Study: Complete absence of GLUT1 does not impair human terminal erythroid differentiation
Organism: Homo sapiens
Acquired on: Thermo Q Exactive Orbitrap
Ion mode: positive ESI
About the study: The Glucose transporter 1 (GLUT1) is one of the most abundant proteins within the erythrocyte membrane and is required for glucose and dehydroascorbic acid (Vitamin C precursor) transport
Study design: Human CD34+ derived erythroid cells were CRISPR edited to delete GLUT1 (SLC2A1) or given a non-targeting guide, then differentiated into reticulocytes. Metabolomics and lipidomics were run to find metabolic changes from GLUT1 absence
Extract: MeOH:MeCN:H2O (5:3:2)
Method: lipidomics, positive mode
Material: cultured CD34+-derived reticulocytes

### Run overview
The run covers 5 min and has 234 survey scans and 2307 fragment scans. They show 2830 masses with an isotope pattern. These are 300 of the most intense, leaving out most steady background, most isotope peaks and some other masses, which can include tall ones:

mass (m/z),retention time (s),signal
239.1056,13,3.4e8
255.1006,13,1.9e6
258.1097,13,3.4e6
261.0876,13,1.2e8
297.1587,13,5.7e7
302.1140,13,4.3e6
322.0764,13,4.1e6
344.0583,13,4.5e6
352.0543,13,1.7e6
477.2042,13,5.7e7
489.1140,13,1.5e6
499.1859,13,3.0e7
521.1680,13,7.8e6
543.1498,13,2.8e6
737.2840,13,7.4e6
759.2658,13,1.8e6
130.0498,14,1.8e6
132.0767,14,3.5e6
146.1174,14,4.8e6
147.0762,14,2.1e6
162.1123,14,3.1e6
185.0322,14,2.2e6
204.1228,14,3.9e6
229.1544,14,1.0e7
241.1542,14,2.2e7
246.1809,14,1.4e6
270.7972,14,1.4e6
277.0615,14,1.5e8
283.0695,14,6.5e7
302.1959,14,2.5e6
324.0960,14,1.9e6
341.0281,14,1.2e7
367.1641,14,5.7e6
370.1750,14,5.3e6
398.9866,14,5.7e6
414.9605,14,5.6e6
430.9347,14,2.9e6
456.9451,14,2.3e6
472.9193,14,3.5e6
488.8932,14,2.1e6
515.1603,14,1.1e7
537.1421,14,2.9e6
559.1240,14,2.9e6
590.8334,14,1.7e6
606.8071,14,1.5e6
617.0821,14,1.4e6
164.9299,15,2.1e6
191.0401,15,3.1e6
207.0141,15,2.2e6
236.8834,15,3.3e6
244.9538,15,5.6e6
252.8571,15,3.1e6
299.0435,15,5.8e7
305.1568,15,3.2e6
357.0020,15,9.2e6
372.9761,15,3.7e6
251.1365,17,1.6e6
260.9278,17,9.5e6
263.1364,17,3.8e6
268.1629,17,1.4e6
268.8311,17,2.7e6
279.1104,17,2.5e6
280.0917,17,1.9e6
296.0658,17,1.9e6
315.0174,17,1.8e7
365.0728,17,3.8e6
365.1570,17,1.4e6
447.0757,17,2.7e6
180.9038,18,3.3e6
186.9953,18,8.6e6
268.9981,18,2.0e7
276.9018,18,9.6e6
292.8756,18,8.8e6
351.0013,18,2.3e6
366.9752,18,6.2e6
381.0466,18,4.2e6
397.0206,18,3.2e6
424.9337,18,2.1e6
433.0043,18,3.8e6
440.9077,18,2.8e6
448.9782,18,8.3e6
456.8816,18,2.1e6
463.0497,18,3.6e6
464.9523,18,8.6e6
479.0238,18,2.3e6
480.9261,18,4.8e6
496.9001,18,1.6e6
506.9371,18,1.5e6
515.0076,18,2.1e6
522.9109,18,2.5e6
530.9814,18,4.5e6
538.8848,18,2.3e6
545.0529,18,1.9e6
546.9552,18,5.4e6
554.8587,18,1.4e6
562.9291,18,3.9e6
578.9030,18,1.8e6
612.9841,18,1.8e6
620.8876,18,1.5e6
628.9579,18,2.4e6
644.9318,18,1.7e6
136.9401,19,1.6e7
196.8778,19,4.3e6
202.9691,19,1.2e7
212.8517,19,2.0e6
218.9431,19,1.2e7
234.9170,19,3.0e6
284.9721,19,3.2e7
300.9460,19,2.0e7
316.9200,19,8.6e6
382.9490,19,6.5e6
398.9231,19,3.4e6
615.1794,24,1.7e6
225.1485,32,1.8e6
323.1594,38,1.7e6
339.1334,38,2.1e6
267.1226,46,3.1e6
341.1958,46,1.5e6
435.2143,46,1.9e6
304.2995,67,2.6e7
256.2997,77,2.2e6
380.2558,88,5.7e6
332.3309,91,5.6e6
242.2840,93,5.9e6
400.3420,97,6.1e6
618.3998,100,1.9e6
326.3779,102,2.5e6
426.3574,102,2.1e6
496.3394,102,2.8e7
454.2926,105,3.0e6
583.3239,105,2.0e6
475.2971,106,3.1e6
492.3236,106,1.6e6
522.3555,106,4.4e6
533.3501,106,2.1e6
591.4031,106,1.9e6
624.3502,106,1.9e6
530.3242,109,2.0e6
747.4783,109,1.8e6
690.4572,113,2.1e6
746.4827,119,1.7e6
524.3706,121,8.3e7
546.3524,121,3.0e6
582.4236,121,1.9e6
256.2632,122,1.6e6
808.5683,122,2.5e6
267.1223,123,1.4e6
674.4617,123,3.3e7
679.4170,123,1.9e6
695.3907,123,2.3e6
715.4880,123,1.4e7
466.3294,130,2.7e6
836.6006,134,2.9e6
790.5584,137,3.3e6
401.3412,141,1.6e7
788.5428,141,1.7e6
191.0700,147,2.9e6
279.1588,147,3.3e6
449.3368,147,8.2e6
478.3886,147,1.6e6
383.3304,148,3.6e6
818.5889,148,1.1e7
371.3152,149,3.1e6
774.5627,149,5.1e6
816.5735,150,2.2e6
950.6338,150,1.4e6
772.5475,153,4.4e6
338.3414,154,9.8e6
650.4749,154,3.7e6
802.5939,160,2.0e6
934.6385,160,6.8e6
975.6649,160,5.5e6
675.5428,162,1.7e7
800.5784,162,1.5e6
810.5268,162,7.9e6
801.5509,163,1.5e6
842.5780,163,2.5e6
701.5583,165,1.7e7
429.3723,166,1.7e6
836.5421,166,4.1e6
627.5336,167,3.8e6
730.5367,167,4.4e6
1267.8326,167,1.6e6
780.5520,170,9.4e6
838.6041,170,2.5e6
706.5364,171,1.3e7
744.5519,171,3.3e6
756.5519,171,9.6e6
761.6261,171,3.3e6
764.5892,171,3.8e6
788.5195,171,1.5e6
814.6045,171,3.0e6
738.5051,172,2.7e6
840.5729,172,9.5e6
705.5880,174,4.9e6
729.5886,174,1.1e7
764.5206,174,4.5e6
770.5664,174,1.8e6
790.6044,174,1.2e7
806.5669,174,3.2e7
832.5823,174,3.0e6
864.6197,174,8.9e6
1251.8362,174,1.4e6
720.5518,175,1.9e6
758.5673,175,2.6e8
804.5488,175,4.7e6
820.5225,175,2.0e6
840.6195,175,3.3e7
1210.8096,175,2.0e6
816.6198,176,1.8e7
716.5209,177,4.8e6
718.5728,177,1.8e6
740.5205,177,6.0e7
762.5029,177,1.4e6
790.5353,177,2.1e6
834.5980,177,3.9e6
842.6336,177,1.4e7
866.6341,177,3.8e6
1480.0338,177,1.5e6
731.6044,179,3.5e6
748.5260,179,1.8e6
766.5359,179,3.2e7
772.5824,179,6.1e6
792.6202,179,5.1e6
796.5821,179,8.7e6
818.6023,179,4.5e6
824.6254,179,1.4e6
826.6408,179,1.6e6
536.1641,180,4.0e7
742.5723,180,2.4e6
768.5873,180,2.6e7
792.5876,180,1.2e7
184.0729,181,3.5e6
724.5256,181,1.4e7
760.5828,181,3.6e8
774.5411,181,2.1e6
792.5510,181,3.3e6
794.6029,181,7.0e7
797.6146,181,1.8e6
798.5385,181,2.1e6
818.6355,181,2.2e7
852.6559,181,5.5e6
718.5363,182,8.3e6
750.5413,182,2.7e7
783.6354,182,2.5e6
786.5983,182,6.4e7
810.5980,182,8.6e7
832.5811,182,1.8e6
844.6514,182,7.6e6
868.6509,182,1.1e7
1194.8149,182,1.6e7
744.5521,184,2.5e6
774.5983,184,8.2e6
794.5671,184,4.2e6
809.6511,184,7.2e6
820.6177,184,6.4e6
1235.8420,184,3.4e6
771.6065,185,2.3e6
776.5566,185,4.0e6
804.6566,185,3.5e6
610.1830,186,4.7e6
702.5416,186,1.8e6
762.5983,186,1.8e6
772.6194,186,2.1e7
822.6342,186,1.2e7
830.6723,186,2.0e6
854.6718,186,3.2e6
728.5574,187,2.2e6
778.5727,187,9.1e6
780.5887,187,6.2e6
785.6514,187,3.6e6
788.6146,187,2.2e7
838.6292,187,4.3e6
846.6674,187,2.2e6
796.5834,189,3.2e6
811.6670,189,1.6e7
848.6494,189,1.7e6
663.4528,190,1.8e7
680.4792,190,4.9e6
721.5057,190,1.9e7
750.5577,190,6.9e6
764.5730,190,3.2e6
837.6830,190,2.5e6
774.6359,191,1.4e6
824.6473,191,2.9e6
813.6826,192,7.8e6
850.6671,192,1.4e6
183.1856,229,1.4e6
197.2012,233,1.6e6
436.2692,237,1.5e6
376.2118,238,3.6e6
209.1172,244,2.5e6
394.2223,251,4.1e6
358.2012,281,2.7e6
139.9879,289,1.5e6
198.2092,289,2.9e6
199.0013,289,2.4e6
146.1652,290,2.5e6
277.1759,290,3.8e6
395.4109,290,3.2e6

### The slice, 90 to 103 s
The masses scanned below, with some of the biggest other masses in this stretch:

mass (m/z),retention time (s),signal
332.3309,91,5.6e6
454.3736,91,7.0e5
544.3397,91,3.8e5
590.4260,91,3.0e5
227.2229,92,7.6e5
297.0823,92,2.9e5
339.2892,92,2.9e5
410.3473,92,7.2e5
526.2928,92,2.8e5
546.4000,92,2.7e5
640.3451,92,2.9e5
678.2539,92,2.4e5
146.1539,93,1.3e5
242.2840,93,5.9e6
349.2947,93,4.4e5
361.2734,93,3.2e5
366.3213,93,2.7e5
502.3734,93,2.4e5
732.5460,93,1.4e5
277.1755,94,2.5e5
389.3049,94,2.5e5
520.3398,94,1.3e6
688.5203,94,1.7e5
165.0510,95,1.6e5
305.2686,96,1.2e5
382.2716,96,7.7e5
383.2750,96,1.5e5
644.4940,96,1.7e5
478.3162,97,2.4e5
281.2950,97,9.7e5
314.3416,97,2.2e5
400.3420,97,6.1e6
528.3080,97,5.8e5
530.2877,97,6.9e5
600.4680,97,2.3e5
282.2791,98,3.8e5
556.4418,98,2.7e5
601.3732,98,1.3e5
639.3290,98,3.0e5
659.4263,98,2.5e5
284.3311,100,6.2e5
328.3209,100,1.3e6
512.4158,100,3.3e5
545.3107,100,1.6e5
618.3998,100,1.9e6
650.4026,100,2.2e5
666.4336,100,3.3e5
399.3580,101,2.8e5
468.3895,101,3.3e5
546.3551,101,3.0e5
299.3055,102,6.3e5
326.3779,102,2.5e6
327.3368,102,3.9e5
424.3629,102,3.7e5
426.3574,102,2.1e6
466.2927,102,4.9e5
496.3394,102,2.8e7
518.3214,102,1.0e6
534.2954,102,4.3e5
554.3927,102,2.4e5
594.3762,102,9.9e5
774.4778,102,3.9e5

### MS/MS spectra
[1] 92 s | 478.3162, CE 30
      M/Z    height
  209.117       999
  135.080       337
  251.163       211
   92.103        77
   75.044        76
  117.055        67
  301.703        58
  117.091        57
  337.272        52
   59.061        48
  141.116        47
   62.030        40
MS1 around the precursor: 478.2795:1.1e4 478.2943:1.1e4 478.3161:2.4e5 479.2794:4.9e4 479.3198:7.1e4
Tentatively CC(C)OCC(O)COc1ccc(C(C)(C)c2ccc(OCC(O)COC(C)C)cc2)cc1 (C27H40O6, [M+NH4]+). Class: Benzene and substituted derivatives.
Structure candidates for C27H40O6 [M+NH4]+, most likely first:
  CC(C)OCC(O)COc1ccc(C(C)(C)c2ccc(OCC(O)COC(C)C)cc2)cc1, p=59%
  something else, p=41%
Peak assignments:
  75.044 C3H7O2+
  117.055 C5H9O3+
  117.091 C6H13O2+
  135.080 C9H11O+
  209.117 C12H17O3+

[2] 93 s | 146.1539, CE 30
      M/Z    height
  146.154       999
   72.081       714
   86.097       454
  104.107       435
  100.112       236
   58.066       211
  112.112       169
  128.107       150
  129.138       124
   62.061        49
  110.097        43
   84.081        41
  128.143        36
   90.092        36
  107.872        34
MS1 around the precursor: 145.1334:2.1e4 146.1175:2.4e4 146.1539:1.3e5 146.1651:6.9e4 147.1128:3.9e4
Ion C8H20NO+, likely [M+H]+ of C8H19NO; structure open. Class: Organonitrogen compounds.
Peak assignments:
  58.066 C3H8N+ loss of C5H12O
  62.061 C2H8NO+ loss of C6H12
  72.081 C4H10N+ loss of C4H10O
  84.081 C5H10N+
  86.097 C5H12N+ loss of C3H8O
  90.092 C4H12NO+ loss of C4H8
  100.112 C6H14N+ loss of C2H6O
  104.107 C5H14NO+ loss of C3H6
  112.112 C7H14N+
  128.143 C8H18N+ loss of H2O
  146.154 precursor

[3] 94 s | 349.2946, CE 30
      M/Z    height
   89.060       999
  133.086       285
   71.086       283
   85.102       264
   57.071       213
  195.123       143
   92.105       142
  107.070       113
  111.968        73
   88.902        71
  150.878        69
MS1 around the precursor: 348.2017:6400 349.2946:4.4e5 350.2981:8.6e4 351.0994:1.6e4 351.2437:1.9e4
Likely 2-[2-[2-(2-undecoxyethoxy)ethoxy]ethoxy]ethanol, CCCCCCCCCCCOCCOCCOCCOCCO or a close isomer (C19H40O5, [M+H]+). Class: Organooxygen compounds.
Peak assignments:
  57.071 C4H9+
  71.086 C5H11+
  85.102 C6H13+
  107.070 C4H11O3+
  195.123 C8H19O5+

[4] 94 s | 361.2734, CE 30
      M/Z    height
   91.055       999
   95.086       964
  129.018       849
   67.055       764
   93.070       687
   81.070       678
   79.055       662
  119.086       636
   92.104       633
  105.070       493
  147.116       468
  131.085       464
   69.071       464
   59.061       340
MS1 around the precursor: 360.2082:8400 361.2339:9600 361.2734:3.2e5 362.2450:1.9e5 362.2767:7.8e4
A weak lead: MG 20:4, C23H38O4, [M+H-H2O]+.
Peak assignments:
  67.055 C5H7+
  69.071 C5H9+
  79.055 C6H7+
  81.070 C6H9+
  91.055 C7H7+
  93.070 C7H9+
  95.086 C7H11+
  105.070 C8H9+
  119.086 C9H11+
  131.085 C10H11+

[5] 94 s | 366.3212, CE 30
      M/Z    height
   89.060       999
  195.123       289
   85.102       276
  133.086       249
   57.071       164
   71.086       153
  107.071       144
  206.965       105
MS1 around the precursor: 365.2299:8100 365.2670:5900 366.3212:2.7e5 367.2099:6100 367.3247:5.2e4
Elutes with scan 3, and the two masses fit one molecule, C19H40O5, as [M+H]+ there and [M+NH4]+ here. [M+NH4]+ of C19H40O5; a weak lead is 2-[2-[2-(2-undecoxyethoxy)ethoxy]ethoxy]ethanol, CCCCCCCCCCCOCCOCCOCCOCCO or something close to it. Class: Organooxygen compounds.
Peak assignments:
  57.071 C4H9+
  71.086 C5H11+
  85.102 C6H13+
  107.071 C4H11O3+
  195.123 C8H19O5+

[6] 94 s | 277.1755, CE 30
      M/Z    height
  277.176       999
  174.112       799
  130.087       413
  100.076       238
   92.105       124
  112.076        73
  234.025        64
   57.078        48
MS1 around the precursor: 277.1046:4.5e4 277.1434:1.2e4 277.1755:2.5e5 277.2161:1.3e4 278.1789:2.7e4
Ion formula probably C12H25N2O5+.
Peak assignments:
  100.076 C5H10NO+
  112.076 C6H10NO+
  130.087 C6H12NO2+
  174.112 C8H16NO3+
  277.176 precursor

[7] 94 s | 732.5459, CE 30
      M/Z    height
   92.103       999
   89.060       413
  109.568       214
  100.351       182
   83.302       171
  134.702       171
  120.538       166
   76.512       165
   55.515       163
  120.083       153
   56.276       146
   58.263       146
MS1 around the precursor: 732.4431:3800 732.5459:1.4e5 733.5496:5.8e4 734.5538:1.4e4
Ion formula probably C36H78NO13+. This scan alone may not settle the call. Much of the strong signal is not assigned to this ion.

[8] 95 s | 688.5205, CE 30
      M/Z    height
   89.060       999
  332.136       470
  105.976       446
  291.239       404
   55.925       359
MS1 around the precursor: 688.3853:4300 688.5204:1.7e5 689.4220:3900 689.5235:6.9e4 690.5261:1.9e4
The ion is C34H74NO12+. This scan alone may not settle the call.

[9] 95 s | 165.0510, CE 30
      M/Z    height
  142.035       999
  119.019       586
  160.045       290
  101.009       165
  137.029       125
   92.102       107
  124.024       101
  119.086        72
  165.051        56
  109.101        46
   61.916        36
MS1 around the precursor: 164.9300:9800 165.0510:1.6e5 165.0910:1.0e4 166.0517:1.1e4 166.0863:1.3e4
Reads as magnesium adduct ion (MgC6H9N2O2+).

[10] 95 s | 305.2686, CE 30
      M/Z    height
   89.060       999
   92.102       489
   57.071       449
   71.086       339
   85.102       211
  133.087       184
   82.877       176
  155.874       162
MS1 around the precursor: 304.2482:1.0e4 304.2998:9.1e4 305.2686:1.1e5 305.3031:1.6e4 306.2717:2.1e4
[M+H]+ of C17H36O4; a weak lead is 2-[2-(2-undecoxyethoxy)ethoxy]ethanol, CCCCCCCCCCCOCCOCCOCCO or something close to it. Class: Organooxygen compounds.
Peak assignments:
  57.071 C4H9+
  71.086 C5H11+
  85.102 C6H13+

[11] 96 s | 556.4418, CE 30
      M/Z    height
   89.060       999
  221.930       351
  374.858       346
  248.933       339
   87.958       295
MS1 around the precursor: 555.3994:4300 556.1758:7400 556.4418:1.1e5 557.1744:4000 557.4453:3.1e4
Ion C28H62NO9+, likely [M+NH4]+ of C28H58O9; structure open. Much of the strong signal is not assigned to this ion.

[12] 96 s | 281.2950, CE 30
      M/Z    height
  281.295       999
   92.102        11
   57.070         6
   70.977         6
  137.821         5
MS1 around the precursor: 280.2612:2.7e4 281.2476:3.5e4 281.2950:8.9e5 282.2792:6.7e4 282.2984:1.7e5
The ion is C18H37N2+. This ion alone may not settle the call.

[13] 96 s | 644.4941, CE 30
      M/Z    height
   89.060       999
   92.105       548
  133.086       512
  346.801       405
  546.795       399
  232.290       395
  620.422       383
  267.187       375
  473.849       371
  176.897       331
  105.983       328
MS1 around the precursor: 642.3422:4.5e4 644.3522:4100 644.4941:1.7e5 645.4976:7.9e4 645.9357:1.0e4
[M+NH4]+ of C32H66O11; a weak lead is CCCCCCCCCCCCOCCOCCOCCOCCOCCOCCOCCOCCOCCOCCO or something close to it. Much of the strong signal is not assigned to this ion.

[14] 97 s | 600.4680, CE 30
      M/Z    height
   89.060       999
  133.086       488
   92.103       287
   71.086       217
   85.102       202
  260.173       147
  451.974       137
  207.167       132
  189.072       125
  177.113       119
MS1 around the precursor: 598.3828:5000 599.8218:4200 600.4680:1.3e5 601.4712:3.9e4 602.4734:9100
Likely Polidocanol, CCCCCCCCCCCCOCCOCCOCCOCCOCCOCCOCCOCCOCCO or a close isomer (C30H62O10, [M+NH4]+). Class: Organooxygen compounds.
Peak assignments:
  71.086 C5H11+
  85.102 C6H13+
  89.060 C4H9O2+
  133.086 C6H13O3+
  177.113 C8H17O4+

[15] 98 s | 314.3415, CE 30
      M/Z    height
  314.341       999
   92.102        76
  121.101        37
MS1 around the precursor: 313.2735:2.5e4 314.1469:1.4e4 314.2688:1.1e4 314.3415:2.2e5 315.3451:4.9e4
The ion is C20H44NO+. This scan alone may not settle the call.

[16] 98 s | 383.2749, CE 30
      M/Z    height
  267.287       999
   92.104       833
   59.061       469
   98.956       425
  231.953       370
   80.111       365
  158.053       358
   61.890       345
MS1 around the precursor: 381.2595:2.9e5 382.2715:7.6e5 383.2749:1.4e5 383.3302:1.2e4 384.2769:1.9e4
The ion is C18H41NO5P+. The selected precursor is its M+1 isotope peak.

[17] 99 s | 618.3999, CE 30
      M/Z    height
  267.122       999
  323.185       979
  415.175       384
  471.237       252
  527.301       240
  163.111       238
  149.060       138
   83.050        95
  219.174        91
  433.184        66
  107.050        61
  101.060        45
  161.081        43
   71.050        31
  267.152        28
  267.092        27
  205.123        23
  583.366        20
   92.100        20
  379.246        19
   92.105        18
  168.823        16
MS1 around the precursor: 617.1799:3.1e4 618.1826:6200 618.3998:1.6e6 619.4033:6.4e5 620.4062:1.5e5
Ion C35H56NO8+, likely [M+NH4]+ of C35H52O8; structure open.

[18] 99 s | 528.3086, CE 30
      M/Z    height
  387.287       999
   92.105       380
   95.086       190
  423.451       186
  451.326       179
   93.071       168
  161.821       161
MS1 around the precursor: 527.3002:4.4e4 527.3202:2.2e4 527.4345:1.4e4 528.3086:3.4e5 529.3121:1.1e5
Ion formula probably C27H47NO7P+.

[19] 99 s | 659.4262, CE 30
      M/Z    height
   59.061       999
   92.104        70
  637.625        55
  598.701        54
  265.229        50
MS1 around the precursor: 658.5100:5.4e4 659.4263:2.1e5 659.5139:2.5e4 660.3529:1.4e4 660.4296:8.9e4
Ion formula probably C37H59N2O8+. This ion alone may not settle the call.
Peak assignments:
  59.061 C2H7N2+
  265.229 C16H29N2O+

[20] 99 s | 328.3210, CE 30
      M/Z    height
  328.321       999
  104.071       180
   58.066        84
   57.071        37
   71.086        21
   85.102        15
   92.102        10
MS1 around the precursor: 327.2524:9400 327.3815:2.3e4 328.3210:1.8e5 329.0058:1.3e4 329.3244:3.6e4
Likely carboxymethyl-hexadecyl-dimethylazanium, CCCCCCCCCCCCCCCC[N+](C)(C)CC(=O)[O-] or a close isomer (C20H41NO2, [M+H]+). Class: Carboxylic acids and derivatives.
Peak assignments:
  57.071 C4H9+
  58.066 C3H8N+
  71.086 C5H11+
  85.102 C6H13+
  104.071 C4H10NO2+
  328.321 precursor

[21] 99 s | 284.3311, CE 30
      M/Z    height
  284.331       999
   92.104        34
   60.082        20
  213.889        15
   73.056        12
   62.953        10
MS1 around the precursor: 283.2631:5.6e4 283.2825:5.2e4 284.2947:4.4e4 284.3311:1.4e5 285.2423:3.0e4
The ion is C19H42N+.

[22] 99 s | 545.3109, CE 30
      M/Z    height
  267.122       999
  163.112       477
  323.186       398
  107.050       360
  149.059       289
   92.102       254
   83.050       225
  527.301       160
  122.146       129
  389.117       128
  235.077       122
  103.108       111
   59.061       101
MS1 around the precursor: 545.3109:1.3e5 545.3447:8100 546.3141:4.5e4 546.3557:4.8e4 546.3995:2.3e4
Unknown.

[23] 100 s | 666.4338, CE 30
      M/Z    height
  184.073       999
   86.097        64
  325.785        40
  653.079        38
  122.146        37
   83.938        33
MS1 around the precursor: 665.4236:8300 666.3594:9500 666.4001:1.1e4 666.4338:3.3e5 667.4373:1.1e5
A weak lead: PC 25:1;O2, C33H64NO10P, [M+H]+.
Peak assignments:
  86.097 C5H12N+
  184.073 C5H15NO4P+

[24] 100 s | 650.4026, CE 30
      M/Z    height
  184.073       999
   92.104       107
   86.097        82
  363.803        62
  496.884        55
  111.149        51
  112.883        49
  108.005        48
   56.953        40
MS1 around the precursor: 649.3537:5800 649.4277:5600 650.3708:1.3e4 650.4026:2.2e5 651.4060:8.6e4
A weak lead: PC 24:2;O2, C32H61NO10P, [M]+. This scan alone may not settle the call.
Peak assignments:
  86.097 C5H12N+
  184.073 C5H15NO4P+

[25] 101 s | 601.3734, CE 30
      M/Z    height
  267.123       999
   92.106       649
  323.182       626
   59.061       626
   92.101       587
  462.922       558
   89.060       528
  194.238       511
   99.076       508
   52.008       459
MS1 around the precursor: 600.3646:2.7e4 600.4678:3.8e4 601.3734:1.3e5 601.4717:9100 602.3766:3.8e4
Ion formula probably C35H53O8+. This ion alone may not settle the call. Much of the strong signal is not assigned to this ion.

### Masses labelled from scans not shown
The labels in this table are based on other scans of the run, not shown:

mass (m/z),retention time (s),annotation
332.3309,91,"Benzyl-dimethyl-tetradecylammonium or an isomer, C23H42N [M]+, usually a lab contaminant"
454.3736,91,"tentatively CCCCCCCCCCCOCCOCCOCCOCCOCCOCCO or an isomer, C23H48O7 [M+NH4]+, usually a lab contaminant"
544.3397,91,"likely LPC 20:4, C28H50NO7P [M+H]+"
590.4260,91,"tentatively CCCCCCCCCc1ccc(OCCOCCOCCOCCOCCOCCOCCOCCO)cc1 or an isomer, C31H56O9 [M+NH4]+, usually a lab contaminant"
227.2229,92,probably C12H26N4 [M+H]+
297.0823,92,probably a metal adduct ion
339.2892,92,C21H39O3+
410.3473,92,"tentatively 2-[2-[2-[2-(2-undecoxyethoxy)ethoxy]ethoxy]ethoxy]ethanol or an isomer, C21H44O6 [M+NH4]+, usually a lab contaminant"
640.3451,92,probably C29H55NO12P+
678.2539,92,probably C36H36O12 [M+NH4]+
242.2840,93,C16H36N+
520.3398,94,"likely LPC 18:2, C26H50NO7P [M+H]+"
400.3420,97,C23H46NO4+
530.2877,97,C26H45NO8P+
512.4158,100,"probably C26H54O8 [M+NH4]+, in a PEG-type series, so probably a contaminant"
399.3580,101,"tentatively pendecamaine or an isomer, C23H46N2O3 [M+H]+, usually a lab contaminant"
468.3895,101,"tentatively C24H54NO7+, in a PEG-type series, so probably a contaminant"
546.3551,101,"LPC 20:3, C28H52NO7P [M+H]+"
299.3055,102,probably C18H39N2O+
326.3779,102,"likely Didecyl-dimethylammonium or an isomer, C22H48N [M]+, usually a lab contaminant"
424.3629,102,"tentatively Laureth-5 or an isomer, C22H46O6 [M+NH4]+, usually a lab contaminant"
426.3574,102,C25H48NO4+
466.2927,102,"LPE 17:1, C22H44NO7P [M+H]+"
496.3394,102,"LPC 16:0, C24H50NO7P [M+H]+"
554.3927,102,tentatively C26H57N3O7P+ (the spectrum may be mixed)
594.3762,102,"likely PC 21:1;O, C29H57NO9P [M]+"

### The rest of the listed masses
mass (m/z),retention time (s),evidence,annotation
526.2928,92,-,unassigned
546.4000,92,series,"probably an ethoxylated polymer, one of a series 44.026 Da apart in neutral mass"
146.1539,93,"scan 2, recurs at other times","probably C8H19NO [M+H]+ (perhaps background, or a peak's tail)"
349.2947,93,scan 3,"likely 2-[2-[2-(2-undecoxyethoxy)ethoxy]ethoxy]ethanol or an isomer, C19H40O5 [M+H]+, usually a lab contaminant"
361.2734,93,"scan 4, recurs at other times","tentatively MG 20:4, C23H38O4 [M+H-H2O]+ (perhaps background, or a peak's tail)"
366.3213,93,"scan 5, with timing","probably [M+NH4]+ of the molecule that gives 349.2947 (C19H40O5), usually a lab contaminant"
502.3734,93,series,"probably an ethoxylated polymer, one of a series 44.026 Da apart in neutral mass"
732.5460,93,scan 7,tentatively C36H78NO13+ (the spectrum may be mixed)
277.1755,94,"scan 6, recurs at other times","tentatively C12H25N2O5+ (perhaps background, or a peak's tail)"
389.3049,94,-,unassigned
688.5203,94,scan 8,"probably C34H74NO12+, in a PEG-type series, so probably a contaminant"
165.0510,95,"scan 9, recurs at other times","probably a magnesium adduct ion (perhaps background, or a peak's tail)"
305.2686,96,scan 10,"tentatively 2-[2-(2-undecoxyethoxy)ethoxy]ethanol or an isomer, C17H36O4 [M+H]+, usually a lab contaminant"
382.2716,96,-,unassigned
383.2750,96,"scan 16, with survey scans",probably an isotope peak of 382.2716
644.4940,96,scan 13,"tentatively CCCCCCCCCCCCOCCOCCOCCOCCOCCOCCOCCOCCOCCOCCO or an isomer, C32H66O11 [M+NH4]+ (the spectrum may be mixed), usually a lab contaminant"
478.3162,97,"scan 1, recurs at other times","tentatively CC(C)OCC(O)COc1ccc(C(C)(C)c2ccc(OCC(O)COC(C)C)cc2)cc1, C27H40O6 [M+NH4]+, usually a lab contaminant (perhaps background, or a peak's tail)"
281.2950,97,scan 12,probably C18H37N2+
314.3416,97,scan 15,probably C20H44NO+
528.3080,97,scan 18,tentatively C27H47NO7P+
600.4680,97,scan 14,"likely Polidocanol or an isomer, C30H62O10 [M+NH4]+, usually a lab contaminant"
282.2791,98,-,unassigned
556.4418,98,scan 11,"probably C28H58O9 [M+NH4]+ (the spectrum may be mixed), in a PEG-type series, so probably a contaminant"
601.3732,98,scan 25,tentatively C35H53O8+ (the spectrum may be mixed)
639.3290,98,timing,probably [M+K]+ of the molecule that gives 618.3998 (C35H52O8)
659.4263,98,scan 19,tentatively C37H59N2O8+
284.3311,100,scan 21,probably C19H42N+
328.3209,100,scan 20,"likely carboxymethyl-hexadecyl-dimethylazanium or an isomer, C20H41NO2 [M+H]+, usually a lab contaminant"
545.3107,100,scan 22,unassigned
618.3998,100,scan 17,probably C35H52O8 [M+NH4]+
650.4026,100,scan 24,"tentatively PC 24:2;O2, C32H61NO10P [M]+"
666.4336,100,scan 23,"tentatively PC 25:1;O2, C33H64NO10P [M+H]+"
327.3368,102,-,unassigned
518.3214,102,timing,probably [M+Na]+ of the molecule that gives 496.3394 (LPC 16:0)
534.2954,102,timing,probably [M+K]+ of the molecule that gives 496.3394 (LPC 16:0)
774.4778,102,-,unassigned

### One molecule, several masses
- At 93 s, 2 masses probably come from one molecule, likely 2-[2-[2-(2-undecoxyethoxy)ethoxy]ethoxy]ethanol or an isomer (C19H40O5), usually a lab contaminant: 349.2947 [M+H]+ and 366.3213 [M+NH4]+.
- At 100 s, 2 masses probably come from one molecule, C35H52O8: 618.3998 [M+NH4]+ and 639.3290 [M+K]+.
- At 102 s, 3 masses probably come from one molecule, LPC 16:0 (C24H50NO7P): 496.3394 [M+H]+, 518.3214 [M+Na]+ and 534.2954 [M+K]+.